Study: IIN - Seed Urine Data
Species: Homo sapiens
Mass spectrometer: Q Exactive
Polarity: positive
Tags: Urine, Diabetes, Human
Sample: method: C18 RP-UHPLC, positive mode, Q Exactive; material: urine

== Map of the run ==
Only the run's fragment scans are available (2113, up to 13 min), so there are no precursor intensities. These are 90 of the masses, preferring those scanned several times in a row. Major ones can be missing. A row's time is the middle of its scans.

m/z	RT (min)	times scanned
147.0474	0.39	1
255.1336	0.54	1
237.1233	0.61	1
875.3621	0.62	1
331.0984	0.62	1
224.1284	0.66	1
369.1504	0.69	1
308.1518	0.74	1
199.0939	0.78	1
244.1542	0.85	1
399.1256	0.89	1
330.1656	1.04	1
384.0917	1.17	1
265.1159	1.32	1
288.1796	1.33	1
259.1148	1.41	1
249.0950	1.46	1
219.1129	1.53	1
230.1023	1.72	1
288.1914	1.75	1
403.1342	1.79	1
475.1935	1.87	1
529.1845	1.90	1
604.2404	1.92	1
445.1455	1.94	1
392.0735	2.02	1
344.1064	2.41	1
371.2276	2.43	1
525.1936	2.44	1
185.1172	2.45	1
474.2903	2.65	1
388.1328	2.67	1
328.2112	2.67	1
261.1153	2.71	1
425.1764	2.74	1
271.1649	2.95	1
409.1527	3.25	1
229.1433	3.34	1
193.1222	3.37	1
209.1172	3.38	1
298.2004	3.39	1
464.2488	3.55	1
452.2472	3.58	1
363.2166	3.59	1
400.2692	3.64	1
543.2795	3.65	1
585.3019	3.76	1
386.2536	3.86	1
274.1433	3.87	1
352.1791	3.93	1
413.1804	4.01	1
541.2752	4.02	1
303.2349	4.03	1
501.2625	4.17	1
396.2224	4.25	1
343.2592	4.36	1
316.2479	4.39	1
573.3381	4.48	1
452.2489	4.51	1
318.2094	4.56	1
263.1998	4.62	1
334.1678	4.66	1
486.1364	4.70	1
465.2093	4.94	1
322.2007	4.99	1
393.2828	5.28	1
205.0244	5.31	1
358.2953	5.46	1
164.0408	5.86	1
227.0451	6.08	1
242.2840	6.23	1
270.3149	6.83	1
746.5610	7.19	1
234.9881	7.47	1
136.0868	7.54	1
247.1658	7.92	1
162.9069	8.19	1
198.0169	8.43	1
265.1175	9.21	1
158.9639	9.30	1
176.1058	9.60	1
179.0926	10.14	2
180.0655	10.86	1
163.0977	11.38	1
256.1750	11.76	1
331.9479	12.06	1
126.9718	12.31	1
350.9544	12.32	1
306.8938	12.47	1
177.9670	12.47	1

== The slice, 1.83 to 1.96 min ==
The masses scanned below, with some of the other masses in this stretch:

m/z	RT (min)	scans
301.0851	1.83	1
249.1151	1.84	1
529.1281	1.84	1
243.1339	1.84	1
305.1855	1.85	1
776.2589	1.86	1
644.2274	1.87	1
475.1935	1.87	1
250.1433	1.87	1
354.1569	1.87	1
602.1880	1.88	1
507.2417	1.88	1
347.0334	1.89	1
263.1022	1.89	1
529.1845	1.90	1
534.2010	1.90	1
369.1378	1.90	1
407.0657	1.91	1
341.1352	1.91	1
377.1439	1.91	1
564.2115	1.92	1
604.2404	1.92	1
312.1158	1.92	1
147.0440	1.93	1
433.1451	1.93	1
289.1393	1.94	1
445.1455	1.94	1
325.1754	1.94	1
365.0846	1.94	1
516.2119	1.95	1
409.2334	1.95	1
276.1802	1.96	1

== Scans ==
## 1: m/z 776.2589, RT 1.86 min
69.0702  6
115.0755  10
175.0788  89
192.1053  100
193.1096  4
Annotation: By mass alone: 115.0755 C6H11O2+, 69.0702 C5H9+. No formula scored well. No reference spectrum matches.

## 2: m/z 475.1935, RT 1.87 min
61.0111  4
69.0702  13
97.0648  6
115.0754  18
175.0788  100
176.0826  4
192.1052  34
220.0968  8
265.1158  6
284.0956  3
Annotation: By mass alone: 115.0754 C6H11O2+, 97.0648 C6H9O+, 69.0702 C5H9+. No formula scored well. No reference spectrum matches.

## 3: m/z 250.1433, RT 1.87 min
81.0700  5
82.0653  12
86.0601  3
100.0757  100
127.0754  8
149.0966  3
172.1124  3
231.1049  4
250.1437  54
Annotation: The ion is C14H20NO3+. Estimated probability 0.99.
Peak formulas, by exact mass: m/z 81.0700 C6H9+ loss of C8H11NO3 | m/z 82.0653 C5H8N+ loss of C9H12O3 | m/z 100.0757 C5H10NO+ loss of C9H10O2 | m/z 127.0754 C7H11O2+ loss of C7H9NO | m/z 250.1437 C14H20NO3+ precursor

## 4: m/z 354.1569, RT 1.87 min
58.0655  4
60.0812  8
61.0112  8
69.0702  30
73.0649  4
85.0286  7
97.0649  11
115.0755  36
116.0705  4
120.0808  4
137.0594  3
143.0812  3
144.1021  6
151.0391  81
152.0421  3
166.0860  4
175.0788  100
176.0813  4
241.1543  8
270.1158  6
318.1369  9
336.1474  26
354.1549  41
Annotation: Ion C14H28NO7S+, likely [M+H]+ of C14H27NO7S; structure open. Estimated probability 0.71.
Peak formulas, by exact mass: m/z 60.0812 C3H10N+ | m/z 61.0112 C2H5S+ | m/z 69.0702 C5H9+ | m/z 85.0286 C4H5O2+ | m/z 97.0649 C6H9O+ | m/z 115.0755 C6H11O2+ | m/z 116.0705 C5H10NO2+ | m/z 120.0808 C8H10N+ | m/z 144.1021 C7H14NO2+ | m/z 151.0391 C8H7O3+ | m/z 166.0860 C9H12NO2+ | m/z 175.0788 C8H15O2S+ loss of C6H13NO5 | m/z 270.1158 C13H20NO3S+ | m/z 318.1369 C14H24NO5S+ loss of 2 H2O | m/z 336.1474 C14H26NO6S+ loss of H2O | m/z 354.1549 C14H28NO7S+ precursor

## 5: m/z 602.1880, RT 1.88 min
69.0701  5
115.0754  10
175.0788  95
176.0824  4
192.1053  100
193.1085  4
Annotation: By mass alone: 115.0754 C6H11O2+. Candidate ion formulas, none certain: C30H36NO8S2+ 0.47. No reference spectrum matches.

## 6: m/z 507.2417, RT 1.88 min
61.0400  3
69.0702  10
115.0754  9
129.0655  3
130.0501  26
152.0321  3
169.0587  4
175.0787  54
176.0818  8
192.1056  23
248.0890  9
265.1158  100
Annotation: Tentative composition C22H36N4NaO8+. A better scan would help confirm this. Estimated probability 0.73.
Peak formulas, by exact mass: m/z 69.0702 C5H9+ | m/z 115.0754 C6H11O2+ | m/z 130.0501 C5H8NO3+ | m/z 169.0587 C5H10N2NaO3+ | m/z 248.0890 C11H15NNaO4+ | m/z 265.1158 C11H18N2NaO4+

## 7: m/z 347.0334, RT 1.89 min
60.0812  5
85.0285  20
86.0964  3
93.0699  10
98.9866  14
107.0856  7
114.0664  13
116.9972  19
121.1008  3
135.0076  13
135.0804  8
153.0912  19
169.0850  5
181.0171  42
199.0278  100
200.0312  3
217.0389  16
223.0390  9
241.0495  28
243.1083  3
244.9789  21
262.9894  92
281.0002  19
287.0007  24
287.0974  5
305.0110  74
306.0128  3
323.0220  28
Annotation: By mass alone: 135.0804 C9H11O+, 107.0856 C8H11+, 93.0699 C7H9+, 85.0285 C4H5O2+, 60.0812 C3H10N+. Often a marker: 85.0285 (the acylcarnitine marker); isomers are possible. No formula scored well. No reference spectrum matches.

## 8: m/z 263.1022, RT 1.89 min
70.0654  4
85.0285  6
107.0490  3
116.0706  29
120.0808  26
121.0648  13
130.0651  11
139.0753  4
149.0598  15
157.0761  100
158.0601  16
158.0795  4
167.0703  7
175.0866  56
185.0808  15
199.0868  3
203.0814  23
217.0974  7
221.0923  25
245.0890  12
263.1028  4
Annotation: Ion C13H15N2O4+, likely [M+H]+ of C13H14N2O4; structure open. Estimated probability 0.96. Class: Indoles and derivatives.
Peak formulas, by exact mass: m/z 70.0654 C4H8N+ loss of C9H7NO4 | m/z 85.0285 C4H5O2+ loss of C9H10N2O2 | m/z 116.0706 C5H10NO2+ loss of C8H5NO2 | m/z 120.0808 C8H10N+ loss of C5H5NO4 | m/z 121.0648 C8H9O+ loss of C5H6N2O3 | m/z 130.0651 C9H8N+ loss of C4H7NO4 | m/z 139.0753 C8H11O2+ loss of C5H4N2O2 | m/z 149.0598 C9H9O2+ loss of C4H6N2O2 | m/z 157.0761 C10H9N2+ loss of C3H6O4 | m/z 158.0601 C10H8NO+ loss of C3H7NO3 | m/z 167.0703 C9H11O3+ loss of C4H4N2O | m/z 175.0866 C10H11N2O+ loss of C3H4O3 | m/z 185.0808 C9H13O4+ loss of C4H2N2 | m/z 203.0814 C11H11N2O2+ loss of C2H4O2 | m/z 217.0974 C12H13N2O2+ loss of CH2O2 | m/z 221.0923 C11H13N2O3+ loss of C2H2O | m/z 263.1028 C13H15N2O4+ precursor
Chance of each structure for C13H14N2O4 [M+H]+: CC(=O)N1C(C(=O)O)CC2(O)c3ccccc3NC12 (40%) | 2-acetamido-3-(2-oxo-1,3-dihydroindol-3-yl)propanoic acid, CC(=O)NC(CC1C(=O)Nc2ccccc21)C(=O)O (16%) | something else (44%)

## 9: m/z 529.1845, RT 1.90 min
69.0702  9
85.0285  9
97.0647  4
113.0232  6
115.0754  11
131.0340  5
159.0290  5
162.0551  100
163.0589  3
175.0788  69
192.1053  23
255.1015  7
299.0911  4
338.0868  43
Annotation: By mass alone: 115.0754 C6H11O2+, 113.0232 C5H5O3+, 85.0285 C4H5O2+, 69.0702 C5H9+. Candidate ion formulas, none certain: C23H33N2O10S+ 0.21. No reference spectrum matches.

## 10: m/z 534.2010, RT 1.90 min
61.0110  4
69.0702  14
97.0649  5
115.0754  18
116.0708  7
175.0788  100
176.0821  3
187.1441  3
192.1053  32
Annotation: By mass alone: 116.0708 C5H10NO2+, 115.0754 C6H11O2+, 69.0702 C5H9+. No formula scored well. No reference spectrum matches.

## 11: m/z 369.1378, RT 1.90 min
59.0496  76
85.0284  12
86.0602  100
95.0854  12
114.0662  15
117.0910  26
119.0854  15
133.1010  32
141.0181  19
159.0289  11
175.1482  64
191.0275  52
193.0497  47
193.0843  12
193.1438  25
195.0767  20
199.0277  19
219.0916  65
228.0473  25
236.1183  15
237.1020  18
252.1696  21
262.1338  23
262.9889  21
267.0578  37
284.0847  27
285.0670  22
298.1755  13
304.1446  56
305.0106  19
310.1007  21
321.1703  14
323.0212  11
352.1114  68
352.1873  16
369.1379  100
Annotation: Mass differences fit NH3 to 352.1114. Candidate ion formulas, none certain: C19H21N4O2S+ 0.53. The first would be C19H20N4O2S as [M+H]+. Assuming C19H21N4O2S+: fragments: 352.1114 C19H18N3O2S+, 321.1703 C19H21N4O+, 310.1007 C17H16N3OS+, 304.1446 C19H18N3O+, 284.0847 C15H14N3OS+, 267.0578 C15H11N2OS+, 262.1338 C17H16N3+, 237.1020 C15H13N2O+, 236.1183 C15H14N3+, 228.0473 C13H10NOS+, 199.0277 C6H7N4O2S+, 191.0275 C9H7N2OS+, 133.1010 C10H13+, 119.0854 C9H11+, 117.0910 C6H13O2+, 114.0662 C4H8N3O+, 95.0854 C7H11+, 86.0602 C4H8NO+, 85.0284 C4H5O2+, 59.0496 C3H7O+. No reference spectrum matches.

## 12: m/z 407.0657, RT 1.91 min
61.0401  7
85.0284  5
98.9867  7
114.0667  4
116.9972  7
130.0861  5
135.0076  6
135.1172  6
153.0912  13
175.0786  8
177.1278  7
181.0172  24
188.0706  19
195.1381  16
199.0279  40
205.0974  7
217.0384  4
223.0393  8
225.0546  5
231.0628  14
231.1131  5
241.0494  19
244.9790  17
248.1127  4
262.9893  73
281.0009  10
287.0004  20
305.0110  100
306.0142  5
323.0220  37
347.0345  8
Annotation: By mass alone: 135.1172 C10H15+, 85.0284 C4H5O2+. No formula scored well. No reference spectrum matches.

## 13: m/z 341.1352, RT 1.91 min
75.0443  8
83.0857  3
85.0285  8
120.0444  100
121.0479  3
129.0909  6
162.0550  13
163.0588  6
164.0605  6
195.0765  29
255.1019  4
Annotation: Tentative composition C15H21N2O7+. Estimated probability 0.61.
Peak formulas, by exact mass: m/z 75.0443 C3H7O2+ | m/z 85.0285 C4H5O2+ | m/z 120.0444 C7H6NO+ | m/z 129.0909 C7H13O2+ | m/z 162.0550 C9H8NO2+ loss of C6H13NO5 | m/z 195.0765 C9H11N2O3+ loss of C6H10O4
Chance of each structure for C15H20N2O7 [M+H]+: CC1OC(Nc2ccccc2C(=O)NCC(=O)O)C(O)C(O)C1O (in silico) (15%) | something else (85%)

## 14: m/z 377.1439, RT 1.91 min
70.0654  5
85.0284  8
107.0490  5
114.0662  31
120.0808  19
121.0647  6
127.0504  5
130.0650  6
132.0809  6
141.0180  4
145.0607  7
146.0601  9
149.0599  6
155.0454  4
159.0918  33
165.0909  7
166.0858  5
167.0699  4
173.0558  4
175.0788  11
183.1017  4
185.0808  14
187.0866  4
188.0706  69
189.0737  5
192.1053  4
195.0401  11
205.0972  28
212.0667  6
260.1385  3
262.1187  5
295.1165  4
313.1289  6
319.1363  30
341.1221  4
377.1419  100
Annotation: By mass alone: 173.0558 C6H9N2O4+, 159.0918 C10H11N2+, 155.0454 C6H7N2O3+, 145.0607 C5H9N2O3+, 132.0809 C9H10N+, 130.0650 C9H8N+, 127.0504 C5H7N2O2+, 121.0647 C8H9O+, 120.0808 C8H10N+, 114.0662 C4H8N3O+, 107.0490 C7H7O+, 85.0284 C4H5O2+, 70.0654 C4H8N+. Often a marker: 159.0918 (tryptophan immonium), 120.0808 (phenylalanine immonium); isomers are possible. No formula scored well. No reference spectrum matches.

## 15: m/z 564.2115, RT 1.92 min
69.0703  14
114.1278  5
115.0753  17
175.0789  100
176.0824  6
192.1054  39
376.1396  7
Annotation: By mass alone: 115.0753 C6H11O2+, 114.1278 C7H16N+, 69.0703 C5H9+. No formula scored well. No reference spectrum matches.

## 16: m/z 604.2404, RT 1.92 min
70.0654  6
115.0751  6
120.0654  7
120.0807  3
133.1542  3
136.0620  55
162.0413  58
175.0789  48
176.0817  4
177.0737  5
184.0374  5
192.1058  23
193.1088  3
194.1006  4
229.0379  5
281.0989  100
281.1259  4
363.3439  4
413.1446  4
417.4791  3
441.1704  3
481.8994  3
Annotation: By mass alone: 120.0654 C4H10NO3+, 70.0654 C4H8N+. No formula scored well. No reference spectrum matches.

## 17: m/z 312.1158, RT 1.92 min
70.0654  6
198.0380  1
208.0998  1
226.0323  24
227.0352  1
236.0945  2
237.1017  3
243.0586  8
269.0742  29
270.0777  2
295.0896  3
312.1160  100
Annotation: [M+H]+ of C17H17N3OS; best candidate, uncertain: 6-piperazin-1-ylbenzo[b][1,4]benzothiazepin-2-ol, Oc1ccc2c(c1)Sc1ccccc1C(N1CCNCC1)=N2. Estimated probability 0.68. Class: Benzothiazepines.
Peak formulas, by exact mass: m/z 70.0654 C4H8N+ | m/z 226.0323 C13H8NOS+ loss of C4H10N2 | m/z 237.1017 C15H13N2O+ loss of C2H5NS | m/z 243.0586 C13H11N2OS+ loss of C4H7N | m/z 269.0742 C15H13N2OS+ loss of C2H5N | m/z 295.0896 C17H15N2OS+ loss of NH3 | m/z 312.1160 C17H18N3OS+ precursor
Chance of each structure for C17H17N3OS [M+H]+: 6-piperazin-1-ylbenzo[b][1,4]benzothiazepin-2-ol, Oc1ccc2c(c1)Sc1ccccc1C(N1CCNCC1)=N2 (68%) | 6-piperazin-1-ylbenzo[b][1,4]benzothiazepin-9-ol, Oc1ccc2c(c1)Sc1ccccc1N=C2N1CCNCC1 (5%) | something else (27%)

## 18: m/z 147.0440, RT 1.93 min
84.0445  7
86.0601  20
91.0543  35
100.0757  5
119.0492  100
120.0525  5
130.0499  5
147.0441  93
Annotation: The ion is C9H7O2+. Estimated probability 1.00.
Peak formulas, by exact mass: m/z 91.0543 C7H7+ loss of C2O2 | m/z 119.0492 C8H7O+ loss of CO | m/z 147.0441 C9H7O2+ precursor

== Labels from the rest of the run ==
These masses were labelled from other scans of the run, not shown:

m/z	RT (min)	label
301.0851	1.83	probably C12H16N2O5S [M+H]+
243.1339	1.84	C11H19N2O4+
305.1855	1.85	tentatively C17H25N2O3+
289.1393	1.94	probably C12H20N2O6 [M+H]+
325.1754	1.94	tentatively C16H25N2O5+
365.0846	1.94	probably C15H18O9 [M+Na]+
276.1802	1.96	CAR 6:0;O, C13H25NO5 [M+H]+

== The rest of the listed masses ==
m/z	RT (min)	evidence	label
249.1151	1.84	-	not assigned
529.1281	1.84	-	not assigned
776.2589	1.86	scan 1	not assigned
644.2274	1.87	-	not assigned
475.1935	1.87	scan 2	not assigned
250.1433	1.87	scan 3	C14H20NO3+
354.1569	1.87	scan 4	probably C14H27NO7S [M+H]+
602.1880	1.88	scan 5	not assigned
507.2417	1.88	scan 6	tentatively C22H36N4NaO8+
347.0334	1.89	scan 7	not assigned
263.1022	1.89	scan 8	probably C13H14N2O4 [M+H]+
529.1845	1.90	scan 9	not assigned
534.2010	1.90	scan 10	not assigned
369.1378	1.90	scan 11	not assigned
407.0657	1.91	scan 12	not assigned
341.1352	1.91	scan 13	tentatively C15H21N2O7+
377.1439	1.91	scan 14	not assigned
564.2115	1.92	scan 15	not assigned
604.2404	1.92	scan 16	not assigned
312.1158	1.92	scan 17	tentatively 6-piperazin-1-ylbenzo[b][1,4]benzothiazepin-2-ol, C17H17N3OS [M+H]+
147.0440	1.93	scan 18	C9H7O2+
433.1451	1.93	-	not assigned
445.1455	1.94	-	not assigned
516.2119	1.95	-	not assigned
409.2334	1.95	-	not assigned